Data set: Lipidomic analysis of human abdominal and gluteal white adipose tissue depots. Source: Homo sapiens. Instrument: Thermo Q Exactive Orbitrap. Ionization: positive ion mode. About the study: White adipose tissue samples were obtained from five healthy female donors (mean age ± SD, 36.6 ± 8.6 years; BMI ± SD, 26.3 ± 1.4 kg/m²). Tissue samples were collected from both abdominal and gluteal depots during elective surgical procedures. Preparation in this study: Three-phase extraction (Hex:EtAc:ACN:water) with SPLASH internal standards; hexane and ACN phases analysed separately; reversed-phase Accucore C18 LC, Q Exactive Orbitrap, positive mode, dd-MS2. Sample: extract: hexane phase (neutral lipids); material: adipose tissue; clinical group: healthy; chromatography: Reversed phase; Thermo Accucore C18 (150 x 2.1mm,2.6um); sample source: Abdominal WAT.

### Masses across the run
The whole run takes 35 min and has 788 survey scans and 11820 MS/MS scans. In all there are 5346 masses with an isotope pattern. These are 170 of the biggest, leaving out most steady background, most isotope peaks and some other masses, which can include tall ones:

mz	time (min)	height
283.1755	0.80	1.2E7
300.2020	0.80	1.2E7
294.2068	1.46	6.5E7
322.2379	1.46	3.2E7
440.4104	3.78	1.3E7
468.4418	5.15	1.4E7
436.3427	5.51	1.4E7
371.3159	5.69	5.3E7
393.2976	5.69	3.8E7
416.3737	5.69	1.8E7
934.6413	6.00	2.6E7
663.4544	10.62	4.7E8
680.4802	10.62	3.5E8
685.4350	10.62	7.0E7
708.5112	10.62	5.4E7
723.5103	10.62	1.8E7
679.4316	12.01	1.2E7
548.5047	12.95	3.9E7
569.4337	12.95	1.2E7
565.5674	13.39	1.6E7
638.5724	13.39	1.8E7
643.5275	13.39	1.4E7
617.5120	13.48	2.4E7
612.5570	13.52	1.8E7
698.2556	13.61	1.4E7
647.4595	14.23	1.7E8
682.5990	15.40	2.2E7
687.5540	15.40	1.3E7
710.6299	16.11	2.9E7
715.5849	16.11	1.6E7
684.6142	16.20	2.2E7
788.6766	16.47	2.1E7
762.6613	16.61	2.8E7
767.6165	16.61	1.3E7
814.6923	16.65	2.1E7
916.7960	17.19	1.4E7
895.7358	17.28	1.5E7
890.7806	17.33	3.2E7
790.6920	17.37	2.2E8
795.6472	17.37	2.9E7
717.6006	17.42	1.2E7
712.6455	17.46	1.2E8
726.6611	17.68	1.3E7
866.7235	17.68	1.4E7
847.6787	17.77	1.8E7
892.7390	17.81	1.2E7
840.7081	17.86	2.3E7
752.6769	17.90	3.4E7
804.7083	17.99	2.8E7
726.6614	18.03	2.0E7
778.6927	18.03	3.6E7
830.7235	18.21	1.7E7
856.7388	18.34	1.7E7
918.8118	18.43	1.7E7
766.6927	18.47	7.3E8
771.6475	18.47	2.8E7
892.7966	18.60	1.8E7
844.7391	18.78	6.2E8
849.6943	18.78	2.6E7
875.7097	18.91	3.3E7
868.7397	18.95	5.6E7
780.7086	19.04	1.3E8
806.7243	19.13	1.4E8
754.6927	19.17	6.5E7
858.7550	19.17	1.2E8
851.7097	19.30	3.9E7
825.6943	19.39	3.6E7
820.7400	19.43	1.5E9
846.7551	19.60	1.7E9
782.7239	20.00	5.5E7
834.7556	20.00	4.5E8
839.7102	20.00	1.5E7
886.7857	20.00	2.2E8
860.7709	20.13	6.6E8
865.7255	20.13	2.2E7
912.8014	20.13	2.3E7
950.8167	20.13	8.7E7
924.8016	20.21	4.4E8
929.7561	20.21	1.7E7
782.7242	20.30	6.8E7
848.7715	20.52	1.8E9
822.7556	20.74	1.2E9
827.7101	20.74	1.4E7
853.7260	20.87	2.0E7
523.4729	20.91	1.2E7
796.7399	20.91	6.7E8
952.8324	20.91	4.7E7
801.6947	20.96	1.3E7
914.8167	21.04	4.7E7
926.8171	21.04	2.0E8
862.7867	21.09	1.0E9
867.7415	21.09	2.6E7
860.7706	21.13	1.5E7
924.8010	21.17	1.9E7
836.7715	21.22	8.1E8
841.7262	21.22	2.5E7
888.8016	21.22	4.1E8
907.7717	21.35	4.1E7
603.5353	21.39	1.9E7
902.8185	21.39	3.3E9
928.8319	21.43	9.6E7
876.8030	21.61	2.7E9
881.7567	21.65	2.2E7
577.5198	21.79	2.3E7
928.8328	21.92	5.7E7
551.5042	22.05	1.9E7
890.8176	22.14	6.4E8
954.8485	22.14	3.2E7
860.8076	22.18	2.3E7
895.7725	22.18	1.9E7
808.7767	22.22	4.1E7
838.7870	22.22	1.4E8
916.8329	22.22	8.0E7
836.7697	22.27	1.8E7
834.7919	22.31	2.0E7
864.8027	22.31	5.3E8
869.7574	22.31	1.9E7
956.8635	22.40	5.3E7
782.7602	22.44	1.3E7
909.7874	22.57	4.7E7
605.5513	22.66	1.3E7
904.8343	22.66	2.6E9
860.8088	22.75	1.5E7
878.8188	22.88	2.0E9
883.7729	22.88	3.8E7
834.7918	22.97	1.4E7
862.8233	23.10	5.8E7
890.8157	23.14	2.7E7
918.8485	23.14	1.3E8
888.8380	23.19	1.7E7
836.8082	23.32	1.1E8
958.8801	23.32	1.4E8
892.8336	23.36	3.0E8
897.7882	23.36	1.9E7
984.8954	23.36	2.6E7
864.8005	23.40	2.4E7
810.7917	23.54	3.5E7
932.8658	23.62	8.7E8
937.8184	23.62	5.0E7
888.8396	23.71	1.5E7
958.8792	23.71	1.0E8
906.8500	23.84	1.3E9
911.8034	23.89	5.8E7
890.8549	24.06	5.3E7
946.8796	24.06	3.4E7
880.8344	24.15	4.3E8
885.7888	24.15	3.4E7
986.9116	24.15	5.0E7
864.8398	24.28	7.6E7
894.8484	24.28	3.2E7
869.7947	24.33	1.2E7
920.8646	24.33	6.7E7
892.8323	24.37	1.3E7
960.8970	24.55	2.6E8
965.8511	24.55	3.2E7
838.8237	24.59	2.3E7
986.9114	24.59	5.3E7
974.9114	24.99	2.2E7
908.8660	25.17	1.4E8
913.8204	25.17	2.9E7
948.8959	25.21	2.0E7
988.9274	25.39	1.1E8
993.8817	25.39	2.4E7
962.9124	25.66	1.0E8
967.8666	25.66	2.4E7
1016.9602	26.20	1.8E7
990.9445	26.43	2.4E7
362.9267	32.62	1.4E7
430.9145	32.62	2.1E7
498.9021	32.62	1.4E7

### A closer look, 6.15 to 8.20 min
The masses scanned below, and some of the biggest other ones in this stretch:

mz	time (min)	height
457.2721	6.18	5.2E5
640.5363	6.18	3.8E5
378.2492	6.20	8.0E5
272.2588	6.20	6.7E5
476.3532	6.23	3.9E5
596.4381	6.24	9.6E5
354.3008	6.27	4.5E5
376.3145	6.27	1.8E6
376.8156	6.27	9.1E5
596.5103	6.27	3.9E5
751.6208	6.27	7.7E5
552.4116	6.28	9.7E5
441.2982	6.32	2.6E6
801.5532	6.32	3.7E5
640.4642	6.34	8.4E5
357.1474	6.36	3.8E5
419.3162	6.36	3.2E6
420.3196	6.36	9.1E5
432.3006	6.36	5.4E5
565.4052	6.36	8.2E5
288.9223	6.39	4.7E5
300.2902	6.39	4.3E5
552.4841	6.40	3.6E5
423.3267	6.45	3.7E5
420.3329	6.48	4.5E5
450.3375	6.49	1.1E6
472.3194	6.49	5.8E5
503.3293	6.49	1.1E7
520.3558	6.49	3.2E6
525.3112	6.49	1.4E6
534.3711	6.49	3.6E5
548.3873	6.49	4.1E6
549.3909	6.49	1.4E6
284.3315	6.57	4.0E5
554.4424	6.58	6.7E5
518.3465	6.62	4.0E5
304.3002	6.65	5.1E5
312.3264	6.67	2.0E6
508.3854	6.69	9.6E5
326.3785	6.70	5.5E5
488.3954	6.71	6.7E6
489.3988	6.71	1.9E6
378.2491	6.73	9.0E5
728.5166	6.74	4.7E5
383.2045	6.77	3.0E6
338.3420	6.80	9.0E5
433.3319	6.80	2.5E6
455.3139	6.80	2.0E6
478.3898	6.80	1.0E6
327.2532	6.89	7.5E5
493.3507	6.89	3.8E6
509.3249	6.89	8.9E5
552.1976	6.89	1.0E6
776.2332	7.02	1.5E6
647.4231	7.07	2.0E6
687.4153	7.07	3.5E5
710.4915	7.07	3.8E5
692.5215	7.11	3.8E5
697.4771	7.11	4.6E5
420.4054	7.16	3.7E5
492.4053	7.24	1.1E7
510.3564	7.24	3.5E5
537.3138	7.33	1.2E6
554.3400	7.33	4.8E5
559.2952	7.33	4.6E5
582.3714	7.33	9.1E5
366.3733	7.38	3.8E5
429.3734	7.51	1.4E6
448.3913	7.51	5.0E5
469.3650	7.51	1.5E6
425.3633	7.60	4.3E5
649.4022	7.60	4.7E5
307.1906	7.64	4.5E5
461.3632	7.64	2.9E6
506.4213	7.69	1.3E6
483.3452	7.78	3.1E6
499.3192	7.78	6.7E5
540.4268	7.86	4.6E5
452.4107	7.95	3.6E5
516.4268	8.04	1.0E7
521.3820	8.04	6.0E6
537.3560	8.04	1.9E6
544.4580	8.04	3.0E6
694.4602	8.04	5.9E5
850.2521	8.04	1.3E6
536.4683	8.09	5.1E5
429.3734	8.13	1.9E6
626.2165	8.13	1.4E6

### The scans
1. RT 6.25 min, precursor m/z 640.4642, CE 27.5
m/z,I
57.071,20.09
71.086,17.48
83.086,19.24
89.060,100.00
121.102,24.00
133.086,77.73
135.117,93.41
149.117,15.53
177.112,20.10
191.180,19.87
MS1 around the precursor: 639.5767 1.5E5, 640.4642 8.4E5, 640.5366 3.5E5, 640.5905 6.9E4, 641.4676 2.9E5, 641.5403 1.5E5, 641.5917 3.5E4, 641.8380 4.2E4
Ion formula probably C32H66NO11+. The call may need more than this one scan. (p = 0.79).
Peak assignments:
  57.071 C4H9+
  71.086 C5H11+
  83.086 C6H11+
  89.060 C4H9O2+
  133.086 C6H13O3+
  177.112 C8H17O4+
  191.180 C14H23+

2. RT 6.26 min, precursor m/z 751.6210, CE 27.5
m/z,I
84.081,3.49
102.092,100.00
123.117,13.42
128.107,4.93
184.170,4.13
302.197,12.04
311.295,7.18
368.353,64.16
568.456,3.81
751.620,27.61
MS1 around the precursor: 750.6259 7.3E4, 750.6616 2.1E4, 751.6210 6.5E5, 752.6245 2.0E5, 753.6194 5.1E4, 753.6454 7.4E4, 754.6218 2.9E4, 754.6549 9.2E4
Fragments with one fitting formula: 102.092 C5H12NO+.

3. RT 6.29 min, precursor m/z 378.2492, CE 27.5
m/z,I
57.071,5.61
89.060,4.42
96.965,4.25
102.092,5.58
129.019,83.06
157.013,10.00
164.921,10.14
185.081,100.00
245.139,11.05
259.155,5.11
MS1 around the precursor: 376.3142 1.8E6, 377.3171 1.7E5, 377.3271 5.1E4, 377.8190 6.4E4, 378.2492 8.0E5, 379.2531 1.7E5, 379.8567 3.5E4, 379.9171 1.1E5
Likely Tributyl citrate, CCCCOC(=O)CC(O)(CC(=O)OCCCC)C(=O)OCCCC (C18H32O7, [M+NH4]+). (p = 0.72). Class: Carboxylic acids and derivatives.
Ranked candidates for C18H32O7 [M+NH4]+:
  Tributyl citrate, CCCCOC(=O)CC(O)(CC(=O)OCCCC)C(=O)OCCCC 0.72
  tris(2-methylpropyl) 2-hydroxypropane-1,2,3-tricarboxylate, CC(C)COC(=O)CC(O)(CC(=O)OCC(C)C)C(=O)OCC(C)C 0.05
  dibutyl 2-(1-butylperoxyethenyl)-2-hydroxybutanedioate, C=C(OOCCCC)C(O)(CC(=O)OCCCC)C(=O)OCCCC 0.03
  something else 0.20
Peak assignments:
  57.071 C4H9+
  89.060 C4H9O2+
  129.019 C5H5O4+
  157.013 C6H5O5+
  185.081 C9H13O4+
  245.139 C12H21O5+ (loss of C6H15NO2)
  259.155 C13H23O5+ (loss of C5H13NO2)

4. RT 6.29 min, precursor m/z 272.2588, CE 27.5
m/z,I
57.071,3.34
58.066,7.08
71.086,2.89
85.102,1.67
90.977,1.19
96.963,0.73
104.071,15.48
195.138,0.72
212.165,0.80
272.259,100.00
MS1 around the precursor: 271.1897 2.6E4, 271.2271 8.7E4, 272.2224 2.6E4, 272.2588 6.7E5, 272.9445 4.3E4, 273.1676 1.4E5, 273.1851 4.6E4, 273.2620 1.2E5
Tentatively 2-(Dodecyldimethylammonio)acetate, CCCCCCCCCCCC[N+](C)(C)CC(=O)[O-] or a related isomer (C16H33NO2, [M+H]+). (p = 0.69). Class: Carboxylic acids and derivatives.
Peak assignments:
  57.071 C4H9+
  58.066 C3H8N+
  71.086 C5H11+
  85.102 C6H13+ (loss of C10H21NO2)
  104.071 C4H10NO2+ (loss of C12H24)
  272.259 precursor

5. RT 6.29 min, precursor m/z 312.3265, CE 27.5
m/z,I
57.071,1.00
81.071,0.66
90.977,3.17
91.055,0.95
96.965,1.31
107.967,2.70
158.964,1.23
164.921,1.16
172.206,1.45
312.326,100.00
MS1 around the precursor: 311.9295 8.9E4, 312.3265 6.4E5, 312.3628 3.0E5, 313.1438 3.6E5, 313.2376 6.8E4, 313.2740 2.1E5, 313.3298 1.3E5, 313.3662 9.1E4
Fragments with one fitting formula: 91.055 C7H7+, 81.071 C6H9+, 57.071 C4H9+. Commonly read as 91.055 (benzyl or tropylium), though other structures fit.

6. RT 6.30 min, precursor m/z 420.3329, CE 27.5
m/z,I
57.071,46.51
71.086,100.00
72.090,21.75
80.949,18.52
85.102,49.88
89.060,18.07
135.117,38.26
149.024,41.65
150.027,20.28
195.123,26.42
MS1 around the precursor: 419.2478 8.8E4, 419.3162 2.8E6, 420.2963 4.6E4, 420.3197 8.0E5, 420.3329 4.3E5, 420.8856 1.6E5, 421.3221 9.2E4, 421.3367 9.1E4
Tentatively Triethylene glycol bis(2-ethylhexanoate), CCCCC(CC)C(=O)OCCOCCOCCOC(=O)C(CC)CCCC (C22H42O6, [M+NH4]+). The call may need more than this one scan. (p = 0.59) The spectrum may be mixed.
Ranked candidates for C22H42O6 [M+NH4]+:
  Triethylene glycol bis(2-ethylhexanoate), CCCCC(CC)C(=O)OCCOCCOCCOC(=O)C(CC)CCCC 0.59
  something else 0.41
Peak assignments:
  57.071 C4H9+
  71.086 C5H11+
  85.102 C6H13+
  195.123 C8H19O5+

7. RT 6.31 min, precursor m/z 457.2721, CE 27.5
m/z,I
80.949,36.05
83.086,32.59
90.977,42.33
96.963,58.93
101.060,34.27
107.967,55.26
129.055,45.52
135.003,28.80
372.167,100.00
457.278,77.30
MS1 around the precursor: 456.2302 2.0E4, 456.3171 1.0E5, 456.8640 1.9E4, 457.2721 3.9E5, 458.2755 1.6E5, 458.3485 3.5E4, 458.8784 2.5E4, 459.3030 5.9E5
Fragments with one fitting formula: 129.055 C6H9O3+, 101.060 C5H9O2+, 83.086 C6H11+.

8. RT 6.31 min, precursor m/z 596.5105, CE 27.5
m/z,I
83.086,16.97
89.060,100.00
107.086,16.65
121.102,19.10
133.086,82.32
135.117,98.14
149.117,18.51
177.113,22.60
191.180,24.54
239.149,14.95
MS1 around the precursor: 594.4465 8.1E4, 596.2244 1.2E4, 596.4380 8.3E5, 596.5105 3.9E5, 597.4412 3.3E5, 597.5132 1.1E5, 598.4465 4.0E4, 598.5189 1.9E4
Tentatively CCCCCCCCCCCCCCCCCCOCCOCCOCCOCCOCCOCCOCCO or a related isomer (C32H66O8, [M+NH4]+). (p = 0.51) The spectrum may be mixed.
Peak assignments:
  83.086 C6H11+
  107.086 C8H11+
  191.180 C14H23+
  239.149 C10H23O6+

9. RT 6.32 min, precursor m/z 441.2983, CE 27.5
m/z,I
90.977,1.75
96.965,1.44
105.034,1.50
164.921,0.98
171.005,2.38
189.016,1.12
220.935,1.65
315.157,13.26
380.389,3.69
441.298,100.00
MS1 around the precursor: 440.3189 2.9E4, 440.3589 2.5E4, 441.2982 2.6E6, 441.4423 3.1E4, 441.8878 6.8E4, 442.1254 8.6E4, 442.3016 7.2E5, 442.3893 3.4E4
[M+Na]+ of C26H42O4; probably Diisononyl phthalate, CC(C)CCCCCCOC(=O)c1ccccc1C(=O)OCCCCCCC(C)C or a near isomer. (p = 0.79). Class: Benzene and substituted derivatives.
Peak assignments:
  105.034 C7H5O+
  189.016 C8H6NaO4+
  315.157 C17H24NaO4+ (loss of C9H18)
  441.298 precursor

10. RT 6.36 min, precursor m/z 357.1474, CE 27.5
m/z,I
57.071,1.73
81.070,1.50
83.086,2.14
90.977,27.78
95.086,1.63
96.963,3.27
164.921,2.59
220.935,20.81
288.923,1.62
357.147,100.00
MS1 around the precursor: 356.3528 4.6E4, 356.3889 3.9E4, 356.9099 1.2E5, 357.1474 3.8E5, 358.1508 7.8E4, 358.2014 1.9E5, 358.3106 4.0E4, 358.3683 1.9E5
Fragments with one fitting formula: 95.086 C7H11+, 83.086 C6H11+, 81.070 C6H9+, 57.071 C4H9+.

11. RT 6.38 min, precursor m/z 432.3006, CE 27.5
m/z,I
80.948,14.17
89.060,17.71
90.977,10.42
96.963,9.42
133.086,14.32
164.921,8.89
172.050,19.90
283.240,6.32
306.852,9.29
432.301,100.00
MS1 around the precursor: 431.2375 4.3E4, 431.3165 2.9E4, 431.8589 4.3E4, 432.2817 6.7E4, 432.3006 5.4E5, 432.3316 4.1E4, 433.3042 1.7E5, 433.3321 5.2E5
Fragments with one fitting formula: 133.086 C6H13O3+, 89.060 C4H9O2+. Commonly read as 133.086 (polyethylene glycol unit), 89.060 (polyethylene glycol unit), though other structures fit.

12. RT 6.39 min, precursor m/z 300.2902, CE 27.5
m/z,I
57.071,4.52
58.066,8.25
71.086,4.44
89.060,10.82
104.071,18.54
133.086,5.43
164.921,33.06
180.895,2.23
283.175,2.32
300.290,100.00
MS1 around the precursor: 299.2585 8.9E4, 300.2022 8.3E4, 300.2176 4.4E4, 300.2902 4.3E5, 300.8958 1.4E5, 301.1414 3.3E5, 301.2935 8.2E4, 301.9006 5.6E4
The ion is C18H38NO2+. (p = 0.99).
Peak assignments:
  57.071 C4H9+
  58.066 C3H8N+
  71.086 C5H11+
  104.071 C4H10NO2+ (loss of C14H28)
  300.290 precursor

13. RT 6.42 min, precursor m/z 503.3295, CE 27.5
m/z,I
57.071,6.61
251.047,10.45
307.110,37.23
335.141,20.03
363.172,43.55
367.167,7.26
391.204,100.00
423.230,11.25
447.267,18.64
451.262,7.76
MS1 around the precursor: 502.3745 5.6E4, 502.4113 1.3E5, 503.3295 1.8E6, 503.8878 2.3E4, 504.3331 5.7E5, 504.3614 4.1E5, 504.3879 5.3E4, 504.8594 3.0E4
Tentatively bis(2,4-ditert-butylphenyl) ethyl phosphate, CCOP(=O)(Oc1ccc(C(C)(C)C)cc1C(C)(C)C)Oc1ccc(C(C)(C)C)cc1C(C)(C)C (C30H47O4P, [M+H]+). (p = 0.66). Class: Organic phosphoric acids and derivatives.
Ranked candidates for C30H47O4P [M+H]+:
  bis(2,4-ditert-butylphenyl) ethyl phosphate, CCOP(=O)(Oc1ccc(C(C)(C)C)cc1C(C)(C)C)Oc1ccc(C(C)(C)C)cc1C(C)(C)C 0.66
  something else 0.34
Peak assignments:
  57.071 C4H9+
  251.047 C12H12O4P+
  307.110 C16H20O4P+ (loss of C14H28)
  335.141 C18H24O4P+ (loss of C12H24)
  363.172 C20H28O4P+ (loss of C10H20)
  391.204 C22H32O4P+ (loss of C8H16)
  447.267 C26H40O4P+ (loss of C4H8)

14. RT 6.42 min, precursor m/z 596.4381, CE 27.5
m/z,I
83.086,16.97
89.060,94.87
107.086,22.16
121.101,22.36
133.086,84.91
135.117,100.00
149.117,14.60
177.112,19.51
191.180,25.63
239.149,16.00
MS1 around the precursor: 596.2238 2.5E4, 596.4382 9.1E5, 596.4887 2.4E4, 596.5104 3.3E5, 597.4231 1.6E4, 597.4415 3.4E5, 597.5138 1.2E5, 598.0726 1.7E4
Ion formula probably C30H62NO10+. (p = 0.52).
Peak assignments:
  83.086 C6H11+
  89.060 C4H9O2+
  107.086 C8H11+
  133.086 C6H13O3+
  177.112 C8H17O4+
  191.180 C14H23+
  239.149 C10H23O6+

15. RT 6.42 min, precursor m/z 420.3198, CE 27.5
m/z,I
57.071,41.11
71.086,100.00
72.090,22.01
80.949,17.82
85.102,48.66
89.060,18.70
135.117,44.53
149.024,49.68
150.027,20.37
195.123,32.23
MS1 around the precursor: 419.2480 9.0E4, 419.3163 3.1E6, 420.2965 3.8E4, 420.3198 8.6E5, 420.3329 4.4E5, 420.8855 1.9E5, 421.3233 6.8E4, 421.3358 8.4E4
Tentatively Diisononyl phthalate, CC(C)CCCCCCOC(=O)c1ccccc1C(=O)OCCCCCCC(C)C or a related isomer (C26H42O4, [M+H]+). (p = 0.52) Class: Benzene and substituted derivatives. The selected precursor is its M+1 isotope peak.

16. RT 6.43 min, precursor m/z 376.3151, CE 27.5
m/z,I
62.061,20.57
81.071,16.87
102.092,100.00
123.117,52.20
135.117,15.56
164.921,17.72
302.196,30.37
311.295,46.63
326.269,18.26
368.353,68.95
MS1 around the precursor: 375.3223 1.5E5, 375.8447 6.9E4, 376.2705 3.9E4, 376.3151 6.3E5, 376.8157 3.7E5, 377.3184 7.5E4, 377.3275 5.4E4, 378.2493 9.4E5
Likely multiply charged ion. This ion alone may not settle the call. (p = 0.90)

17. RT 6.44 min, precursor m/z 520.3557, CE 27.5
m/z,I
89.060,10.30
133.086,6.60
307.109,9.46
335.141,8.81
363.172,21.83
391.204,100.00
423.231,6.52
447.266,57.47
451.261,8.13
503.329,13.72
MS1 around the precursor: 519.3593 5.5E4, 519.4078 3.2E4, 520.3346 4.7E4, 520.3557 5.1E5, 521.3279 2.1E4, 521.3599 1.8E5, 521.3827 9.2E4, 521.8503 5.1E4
Appears at about the same time as scan 13, and the two masses fit one molecule, C30H47O4P, as [M+H]+ there and [M+NH4]+ here. Tentatively bis(2,4-ditert-butylphenyl) ethyl phosphate, CCOP(=O)(Oc1ccc(C(C)(C)C)cc1C(C)(C)C)Oc1ccc(C(C)(C)C)cc1C(C)(C)C (C30H47O4P, [M+NH4]+). (p = 0.60).
Ranked candidates for C30H47O4P [M+NH4]+:
  bis(2,4-ditert-butylphenyl) ethyl phosphate, CCOP(=O)(Oc1ccc(C(C)(C)C)cc1C(C)(C)C)Oc1ccc(C(C)(C)C)cc1C(C)(C)C 0.60
  something else 0.40
Peak assignments:
  391.204 C22H32O4P+ (loss of C8H19N)
  447.266 C26H40O4P+ (loss of C4H11N)

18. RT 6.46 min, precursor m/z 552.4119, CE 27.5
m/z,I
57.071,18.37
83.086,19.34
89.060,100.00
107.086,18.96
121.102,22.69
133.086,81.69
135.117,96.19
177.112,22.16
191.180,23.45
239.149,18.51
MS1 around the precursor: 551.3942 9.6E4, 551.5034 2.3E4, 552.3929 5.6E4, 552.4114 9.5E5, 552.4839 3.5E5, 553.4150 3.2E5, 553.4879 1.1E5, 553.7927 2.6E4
Ion formula probably C28H58NO9+. (p = 0.64).
Peak assignments:
  57.071 C4H9+
  83.086 C6H11+
  89.060 C4H9O2+
  107.086 C8H11+
  133.086 C6H13O3+
  177.112 C8H17O4+
  191.180 C14H23+
  239.149 C10H23O6+

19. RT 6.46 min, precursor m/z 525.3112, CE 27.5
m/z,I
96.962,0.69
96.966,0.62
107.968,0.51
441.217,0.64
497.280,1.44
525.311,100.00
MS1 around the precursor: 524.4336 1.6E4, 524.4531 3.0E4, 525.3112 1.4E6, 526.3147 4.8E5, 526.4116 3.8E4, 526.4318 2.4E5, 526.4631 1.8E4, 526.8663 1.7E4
Comes out with scan 13, and together they fit one molecule, C30H47O4P, as [M+H]+ there and [M+Na]+ here. Tentatively bis(2,4-ditert-butylphenyl) ethyl phosphate, CCOP(=O)(Oc1ccc(C(C)(C)C)cc1C(C)(C)C)Oc1ccc(C(C)(C)C)cc1C(C)(C)C (C30H47O4P, [M+Na]+). (p = 0.60). Class: Organic phosphoric acids and derivatives. This ion alone may not settle the call.
Peak assignments:
  441.217 C24H35NaO4P+ (loss of C6H12)
  497.280 C28H43NaO4P+ (loss of C2H4)
  525.311 precursor

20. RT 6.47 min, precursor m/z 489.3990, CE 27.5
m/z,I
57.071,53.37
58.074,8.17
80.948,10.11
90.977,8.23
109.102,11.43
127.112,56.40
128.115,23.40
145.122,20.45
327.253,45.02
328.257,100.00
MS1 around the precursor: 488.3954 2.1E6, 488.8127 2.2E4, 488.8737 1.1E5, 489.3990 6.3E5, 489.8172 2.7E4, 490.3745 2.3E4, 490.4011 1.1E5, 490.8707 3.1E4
The ion is C27H54NO6+. (p = 0.98) Class: Glycerolipids. The selected precursor is its M+1 isotope peak.

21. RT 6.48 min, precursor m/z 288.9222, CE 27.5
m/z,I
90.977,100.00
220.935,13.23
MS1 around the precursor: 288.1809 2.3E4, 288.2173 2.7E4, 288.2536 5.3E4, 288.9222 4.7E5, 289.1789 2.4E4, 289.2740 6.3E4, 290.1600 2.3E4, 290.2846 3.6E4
Likely inorganic or metal-containing ion. (p = 0.65)

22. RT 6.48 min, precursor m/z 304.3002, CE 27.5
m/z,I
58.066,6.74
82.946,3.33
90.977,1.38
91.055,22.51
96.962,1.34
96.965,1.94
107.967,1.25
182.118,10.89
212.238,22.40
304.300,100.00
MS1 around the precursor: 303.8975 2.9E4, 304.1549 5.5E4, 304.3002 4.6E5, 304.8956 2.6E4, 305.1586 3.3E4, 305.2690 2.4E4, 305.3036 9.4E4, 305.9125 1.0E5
Tentatively Benzododecinium, CCCCCCCCCCCC[N+](C)(C)Cc1ccccc1 or a related isomer (C21H38N, [M]+). The call may need more than this one scan. (p = 0.60).
Peak assignments:
  58.066 C3H8N+
  91.055 C7H7+
  212.238 C14H30N+ (loss of C7H8)
  304.300 precursor

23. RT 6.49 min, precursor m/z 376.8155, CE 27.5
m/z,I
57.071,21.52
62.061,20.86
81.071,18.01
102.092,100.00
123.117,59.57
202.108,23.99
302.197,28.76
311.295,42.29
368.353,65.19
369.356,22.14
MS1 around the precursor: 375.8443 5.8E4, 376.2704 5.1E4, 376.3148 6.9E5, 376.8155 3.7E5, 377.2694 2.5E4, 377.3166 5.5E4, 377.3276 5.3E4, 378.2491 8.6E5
Fragments with one fitting formula: 102.092 C5H12NO+, 81.071 C6H9+, 62.061 C2H8NO+.

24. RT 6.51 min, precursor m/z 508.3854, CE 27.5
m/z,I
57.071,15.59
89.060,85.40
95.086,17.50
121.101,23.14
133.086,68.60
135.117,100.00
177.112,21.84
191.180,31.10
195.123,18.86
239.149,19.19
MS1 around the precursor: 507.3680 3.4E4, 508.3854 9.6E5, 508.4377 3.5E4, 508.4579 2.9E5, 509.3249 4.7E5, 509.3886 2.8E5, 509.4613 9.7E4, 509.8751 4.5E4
Likely formula C26H50O8 ([M+NH4]+, ion C26H54NO8+). (p = 0.77).
Peak assignments:
  57.071 C4H9+
  89.060 C4H9O2+
  95.086 C7H11+
  133.086 C6H13O3+
  177.112 C8H17O4+
  191.180 C14H23+
  195.123 C8H19O5+
  239.149 C10H23O6+

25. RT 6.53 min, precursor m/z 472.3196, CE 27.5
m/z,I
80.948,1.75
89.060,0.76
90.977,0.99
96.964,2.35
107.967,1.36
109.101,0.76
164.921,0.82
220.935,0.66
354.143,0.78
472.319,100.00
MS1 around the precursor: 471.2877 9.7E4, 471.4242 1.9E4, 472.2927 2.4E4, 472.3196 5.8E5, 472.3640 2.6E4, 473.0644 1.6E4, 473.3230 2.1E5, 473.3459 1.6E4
Fragments with one fitting formula: 109.101 C8H13+, 89.060 C4H9O2+. Commonly read as 89.060 (polyethylene glycol unit), though other structures fit.

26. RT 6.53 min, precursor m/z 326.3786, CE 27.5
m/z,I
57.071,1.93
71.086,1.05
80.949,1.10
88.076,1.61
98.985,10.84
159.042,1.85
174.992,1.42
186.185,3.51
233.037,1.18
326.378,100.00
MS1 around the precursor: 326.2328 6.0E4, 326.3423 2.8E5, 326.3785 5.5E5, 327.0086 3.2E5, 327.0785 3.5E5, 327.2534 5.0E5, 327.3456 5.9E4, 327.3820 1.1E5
Ion formula probably C22H48N+.

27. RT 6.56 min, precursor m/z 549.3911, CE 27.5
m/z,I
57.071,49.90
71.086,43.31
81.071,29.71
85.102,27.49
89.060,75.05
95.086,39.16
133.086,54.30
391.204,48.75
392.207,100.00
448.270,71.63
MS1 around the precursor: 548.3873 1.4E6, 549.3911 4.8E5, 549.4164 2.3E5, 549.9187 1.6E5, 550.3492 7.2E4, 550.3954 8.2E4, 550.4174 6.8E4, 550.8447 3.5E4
Fragments with one fitting formula: 133.086 C6H13O3+, 95.086 C7H11+, 89.060 C4H9O2+, 85.102 C6H13+, 81.071 C6H9+, 71.086 C5H11+. Commonly read as 133.086 (polyethylene glycol unit), 89.060 (polyethylene glycol unit), though other structures fit.

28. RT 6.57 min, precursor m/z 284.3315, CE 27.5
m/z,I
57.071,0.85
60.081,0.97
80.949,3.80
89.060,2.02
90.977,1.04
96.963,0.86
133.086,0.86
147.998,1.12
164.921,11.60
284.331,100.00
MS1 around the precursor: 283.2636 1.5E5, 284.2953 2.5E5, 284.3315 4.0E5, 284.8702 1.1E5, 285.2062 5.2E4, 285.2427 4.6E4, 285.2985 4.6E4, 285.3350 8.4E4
Ion formula probably C19H42N+. The call may need more than this one scan. The spectrum may be mixed.

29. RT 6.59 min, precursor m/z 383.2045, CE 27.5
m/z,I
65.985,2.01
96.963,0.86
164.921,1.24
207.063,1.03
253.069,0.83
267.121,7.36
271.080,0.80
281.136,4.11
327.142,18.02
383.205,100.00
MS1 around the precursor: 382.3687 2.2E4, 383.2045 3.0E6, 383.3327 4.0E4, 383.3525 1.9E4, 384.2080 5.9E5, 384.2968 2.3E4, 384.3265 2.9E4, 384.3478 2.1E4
Likely Tributyl citrate, CCCCOC(=O)CC(O)(CC(=O)OCCCC)C(=O)OCCCC (C18H32O7, [M+Na]+). (p = 0.88). Class: Carboxylic acids and derivatives.
Ranked candidates for C18H32O7 [M+Na]+:
  Tributyl citrate, CCCCOC(=O)CC(O)(CC(=O)OCCCC)C(=O)OCCCC 0.88
  tris(2-methylpropyl) 2-hydroxypropane-1,2,3-tricarboxylate, CC(C)COC(=O)CC(O)(CC(=O)OCC(C)C)C(=O)OCC(C)C 0.06
  something else 0.06
Peak assignments:
  207.063 C9H12NaO4+ (loss of C9H20O3)
  253.069 C10H14NaO6+ (loss of C8H18O)
  267.121 C12H20NaO5+ (loss of C6H12O2)
  271.080 C10H16NaO7+ (loss of C8H16)
  281.136 C13H22NaO5+ (loss of C5H10O2)
  327.142 C14H24NaO7+ (loss of C4H8)
  383.205 precursor

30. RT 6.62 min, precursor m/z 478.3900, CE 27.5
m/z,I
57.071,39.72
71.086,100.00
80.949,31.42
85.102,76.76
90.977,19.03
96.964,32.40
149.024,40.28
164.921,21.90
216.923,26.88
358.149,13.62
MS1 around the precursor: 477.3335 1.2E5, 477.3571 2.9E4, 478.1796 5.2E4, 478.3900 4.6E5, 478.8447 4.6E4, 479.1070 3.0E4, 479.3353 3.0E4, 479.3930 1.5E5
Ion formula probably C29H52NO4+. (p = 0.72).
Ranked candidates for C29H48O4 [M+NH4]+:
  1-O-decyl 2-O-undecyl benzene-1,2-dicarboxylate, CCCCCCCCCCCOC(=O)c1ccccc1C(=O)OCCCCCCCCCC 0.12
  2-O-octadecyl 1-O-propyl benzene-1,2-dicarboxylate, CCCCCCCCCCCCCCCCCCOC(=O)c1ccccc1C(=O)OCCC 0.03
  something else 0.85
Peak assignments:
  57.071 C4H9+
  71.086 C5H11+
  85.102 C6H13+
  149.024 C8H5O3+

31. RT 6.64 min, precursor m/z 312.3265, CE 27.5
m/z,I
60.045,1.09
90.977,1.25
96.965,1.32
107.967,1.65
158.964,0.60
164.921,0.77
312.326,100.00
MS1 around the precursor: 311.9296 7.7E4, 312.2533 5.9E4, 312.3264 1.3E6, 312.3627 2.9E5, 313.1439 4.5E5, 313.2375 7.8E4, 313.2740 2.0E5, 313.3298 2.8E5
Ion formula probably C20H42NO+. The call may need more than this one scan.

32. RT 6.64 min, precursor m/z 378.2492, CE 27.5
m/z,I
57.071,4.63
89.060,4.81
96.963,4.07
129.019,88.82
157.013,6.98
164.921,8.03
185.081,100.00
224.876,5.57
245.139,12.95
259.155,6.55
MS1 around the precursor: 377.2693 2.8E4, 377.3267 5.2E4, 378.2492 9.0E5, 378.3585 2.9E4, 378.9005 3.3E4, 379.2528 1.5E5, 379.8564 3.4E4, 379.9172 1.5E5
Likely Tributyl citrate, CCCCOC(=O)CC(O)(CC(=O)OCCCC)C(=O)OCCCC (C18H32O7, [M+NH4]+). (p = 0.72). Class: Carboxylic acids and derivatives.
Ranked candidates for C18H32O7 [M+NH4]+:
  Tributyl citrate, CCCCOC(=O)CC(O)(CC(=O)OCCCC)C(=O)OCCCC 0.72
  tris(2-methylpropyl) 2-hydroxypropane-1,2,3-tricarboxylate, CC(C)COC(=O)CC(O)(CC(=O)OCC(C)C)C(=O)OCC(C)C 0.05
  dibutyl 2-(1-butylperoxyethenyl)-2-hydroxybutanedioate, C=C(OOCCCC)C(O)(CC(=O)OCCCC)C(=O)OCCCC 0.03
  something else 0.20
Peak assignments:
  57.071 C4H9+
  89.060 C4H9O2+
  129.019 C5H5O4+
  157.013 C6H5O5+
  185.081 C9H13O4+
  245.139 C12H21O5+ (loss of C6H15NO2)
  259.155 C13H23O5+ (loss of C5H13NO2)

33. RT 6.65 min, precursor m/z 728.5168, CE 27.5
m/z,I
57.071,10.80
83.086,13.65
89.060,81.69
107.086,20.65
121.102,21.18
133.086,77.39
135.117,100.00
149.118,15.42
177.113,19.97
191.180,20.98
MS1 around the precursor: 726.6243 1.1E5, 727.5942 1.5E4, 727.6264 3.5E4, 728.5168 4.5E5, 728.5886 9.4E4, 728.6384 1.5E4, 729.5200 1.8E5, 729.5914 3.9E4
Ion formula probably C36H74NO13+. The call may need more than this one scan. (p = 0.81).
Ranked candidates for C36H70O13 [M+NH4]+:
  CCCCCCCCCC(=O)OCCOCCOCCOCCOCCOCCOCCOCCOCCOCCOC(=O)CCCCC 0.12
  CCCCC(CC)C(=O)OCCOCCOCCOCCOCCOCCOCCOCCOCCOCCOC(=O)C(CC)CCCC 0.08
  CCCCCCCC(=O)OCCOCCOCCOCCOCCOCCOCCOCCOCCOCCOC(=O)C(CC)CCCC 0.04
  something else 0.76
Peak assignments:
  57.071 C4H9+
  83.086 C6H11+
  89.060 C4H9O2+
  107.086 C8H11+
  133.086 C6H13O3+
  177.113 C8H17O4+
  191.180 C14H23+

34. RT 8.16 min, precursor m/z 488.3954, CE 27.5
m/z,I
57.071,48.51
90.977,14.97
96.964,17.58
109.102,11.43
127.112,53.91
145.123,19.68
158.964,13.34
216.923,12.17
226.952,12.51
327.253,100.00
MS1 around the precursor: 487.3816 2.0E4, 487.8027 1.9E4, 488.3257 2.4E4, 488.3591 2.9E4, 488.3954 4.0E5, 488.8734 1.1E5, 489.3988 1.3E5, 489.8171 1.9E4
Ion formula probably C27H54NO6+.
Peak assignments:
  57.071 C4H9+
  109.102 C8H13+
  127.112 C8H15O+
  145.123 C8H17O2+
  327.253 C19H35O4+ (loss of C8H19NO2)

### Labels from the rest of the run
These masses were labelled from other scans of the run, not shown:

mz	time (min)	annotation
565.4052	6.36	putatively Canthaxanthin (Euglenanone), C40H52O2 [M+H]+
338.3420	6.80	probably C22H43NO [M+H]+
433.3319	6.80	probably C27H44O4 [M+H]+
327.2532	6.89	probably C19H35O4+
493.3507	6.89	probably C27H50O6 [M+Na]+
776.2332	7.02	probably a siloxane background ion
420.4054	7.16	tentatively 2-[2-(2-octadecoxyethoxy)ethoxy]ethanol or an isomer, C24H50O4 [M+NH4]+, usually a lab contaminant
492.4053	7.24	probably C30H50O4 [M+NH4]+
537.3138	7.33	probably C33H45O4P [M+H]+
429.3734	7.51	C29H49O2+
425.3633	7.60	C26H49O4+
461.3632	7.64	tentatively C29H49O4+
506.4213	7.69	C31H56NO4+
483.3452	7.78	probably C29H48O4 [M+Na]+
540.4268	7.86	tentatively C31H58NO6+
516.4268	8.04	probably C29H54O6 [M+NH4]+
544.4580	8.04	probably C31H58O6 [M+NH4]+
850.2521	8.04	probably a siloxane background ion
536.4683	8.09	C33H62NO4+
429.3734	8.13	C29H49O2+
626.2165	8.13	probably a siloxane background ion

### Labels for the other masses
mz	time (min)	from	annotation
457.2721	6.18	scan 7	no label
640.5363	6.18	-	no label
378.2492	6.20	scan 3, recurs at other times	likely Tributyl citrate, C18H32O7 [M+NH4]+, usually a lab contaminant (perhaps background, or a peak's tail)
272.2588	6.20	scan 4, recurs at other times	tentatively 2-(Dodecyldimethylammonio)acetate or an isomer, C16H33NO2 [M+H]+, usually a lab contaminant (perhaps background, or a peak's tail)
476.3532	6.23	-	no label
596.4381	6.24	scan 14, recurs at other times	tentatively C30H62NO10+ (perhaps background, or a peak's tail)
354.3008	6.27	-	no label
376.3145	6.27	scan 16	probably a multiply charged ion
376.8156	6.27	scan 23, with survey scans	probably an isotope peak of 376.3145
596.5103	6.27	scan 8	tentatively CCCCCCCCCCCCCCCCCCOCCOCCOCCOCCOCCOCCOCCO or an isomer, C32H66O8 [M+NH4]+ (the spectrum may be mixed), usually a lab contaminant
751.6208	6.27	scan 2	no label
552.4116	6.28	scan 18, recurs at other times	tentatively C28H58NO9+ (perhaps background, or a peak's tail)
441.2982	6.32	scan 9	likely Diisononyl phthalate or an isomer, C26H42O4 [M+Na]+, usually a lab contaminant
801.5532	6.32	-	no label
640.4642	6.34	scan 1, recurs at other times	tentatively C32H66NO11+ (perhaps background, or a peak's tail)
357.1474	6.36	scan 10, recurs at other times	no label (perhaps background, or a peak's tail)
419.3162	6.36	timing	probably [M+H]+ of the molecule that gives 441.2982 (likely Diisononyl phthalate or an isomer), usually a lab contaminant
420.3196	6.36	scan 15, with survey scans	probably an isotope peak of 419.3162
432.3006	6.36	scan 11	no label
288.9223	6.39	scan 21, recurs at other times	probably an inorganic or metal-containing ion (perhaps background, or a peak's tail)
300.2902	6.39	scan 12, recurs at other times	C18H38NO2+ (perhaps background, or a peak's tail)
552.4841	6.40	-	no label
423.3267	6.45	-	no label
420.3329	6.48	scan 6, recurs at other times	tentatively Triethylene glycol bis(2-ethylhexanoate), C22H42O6 [M+NH4]+ (the spectrum may be mixed), usually a lab contaminant (perhaps background, or a peak's tail)
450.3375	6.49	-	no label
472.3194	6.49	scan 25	no label
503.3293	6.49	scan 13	tentatively bis(2,4-ditert-butylphenyl) ethyl phosphate, C30H47O4P [M+H]+, usually a lab contaminant
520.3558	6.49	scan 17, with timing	probably [M+NH4]+ of the molecule that gives 503.3293 (tentatively bis(2,4-ditert-butylphenyl) ethyl phosphate), usually a lab contaminant
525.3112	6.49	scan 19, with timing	probably [M+Na]+ of the molecule that gives 503.3293 (tentatively bis(2,4-ditert-butylphenyl) ethyl phosphate), usually a lab contaminant
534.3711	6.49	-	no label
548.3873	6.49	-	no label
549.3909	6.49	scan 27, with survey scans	probably an isotope peak of 548.3873
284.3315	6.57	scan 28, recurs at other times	tentatively C19H42N+ (the spectrum may be mixed) (perhaps background, or a peak's tail)
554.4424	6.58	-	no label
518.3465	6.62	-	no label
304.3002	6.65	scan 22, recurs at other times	tentatively Benzododecinium or an isomer, C21H38N [M]+, usually a lab contaminant (perhaps background, or a peak's tail)
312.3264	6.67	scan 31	tentatively C20H42NO+
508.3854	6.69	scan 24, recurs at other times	probably C26H50O8 [M+NH4]+ (perhaps background, or a peak's tail)
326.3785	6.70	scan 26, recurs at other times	tentatively C22H48N+ (perhaps background, or a peak's tail)
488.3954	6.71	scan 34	tentatively C27H54NO6+
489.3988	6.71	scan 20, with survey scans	probably an isotope peak of 488.3954
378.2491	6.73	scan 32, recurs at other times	likely Tributyl citrate, C18H32O7 [M+NH4]+, usually a lab contaminant (perhaps background, or a peak's tail)
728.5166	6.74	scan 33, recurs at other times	tentatively C36H74NO13+ (perhaps background, or a peak's tail)
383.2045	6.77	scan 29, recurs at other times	likely Tributyl citrate, C18H32O7 [M+Na]+, usually a lab contaminant (perhaps background, or a peak's tail)
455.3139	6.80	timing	probably [M+Na]+ of the molecule that gives 433.3319 (C27H44O4)
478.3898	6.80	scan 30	tentatively C29H52NO4+
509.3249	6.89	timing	probably [M+K]+ of the molecule that gives 493.3507 (C27H50O6)
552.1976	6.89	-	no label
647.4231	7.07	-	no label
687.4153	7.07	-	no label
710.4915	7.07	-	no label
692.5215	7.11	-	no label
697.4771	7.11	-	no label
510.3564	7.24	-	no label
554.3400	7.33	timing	probably [M+NH4]+ of the molecule that gives 537.3138 (C33H45O4P)
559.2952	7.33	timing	probably [M+Na]+ of the molecule that gives 537.3138 (C33H45O4P)
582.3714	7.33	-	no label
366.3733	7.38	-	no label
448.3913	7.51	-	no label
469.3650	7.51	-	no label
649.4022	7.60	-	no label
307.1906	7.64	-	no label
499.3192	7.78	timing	probably [M+K]+ of the molecule that gives 483.3452 (C29H48O4)
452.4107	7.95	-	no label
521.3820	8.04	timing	probably [M+Na]+ of the molecule that gives 516.4268 (C29H54O6)
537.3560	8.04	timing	probably [M+K]+ of the molecule that gives 516.4268 (C29H54O6)
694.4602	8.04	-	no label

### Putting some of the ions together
- At 6.32 min, 2 masses probably come from one molecule, likely Diisononyl phthalate or an isomer (C26H42O4), usually a lab contaminant: 441.2982 [M+Na]+ and 419.3162 [M+H]+.
- At 6.49 min, 3 masses probably come from one molecule, tentatively bis(2,4-ditert-butylphenyl) ethyl phosphate (C30H47O4P), usually a lab contaminant: 503.3293 [M+H]+, 525.3112 [M+Na]+ and 520.3558 [M+NH4]+.
- At 6.80 min, 2 masses probably come from one molecule, C27H44O4: 433.3319 [M+H]+ and 455.3139 [M+Na]+.
- At 6.89 min, 2 masses probably come from one molecule, C27H50O6: 493.3507 [M+Na]+ and 509.3249 [M+K]+.
- At 7.33 min, 3 masses probably come from one molecule, C33H45O4P: 537.3138 [M+H]+, 559.2952 [M+Na]+ and 554.3400 [M+NH4]+.
- At 7.78 min, 2 masses probably come from one molecule, C29H48O4: 483.3452 [M+Na]+ and 499.3192 [M+K]+.
- At 8.04 min, 3 masses probably come from one molecule, C29H54O6: 516.4268 [M+NH4]+, 521.3820 [M+Na]+ and 537.3560 [M+K]+.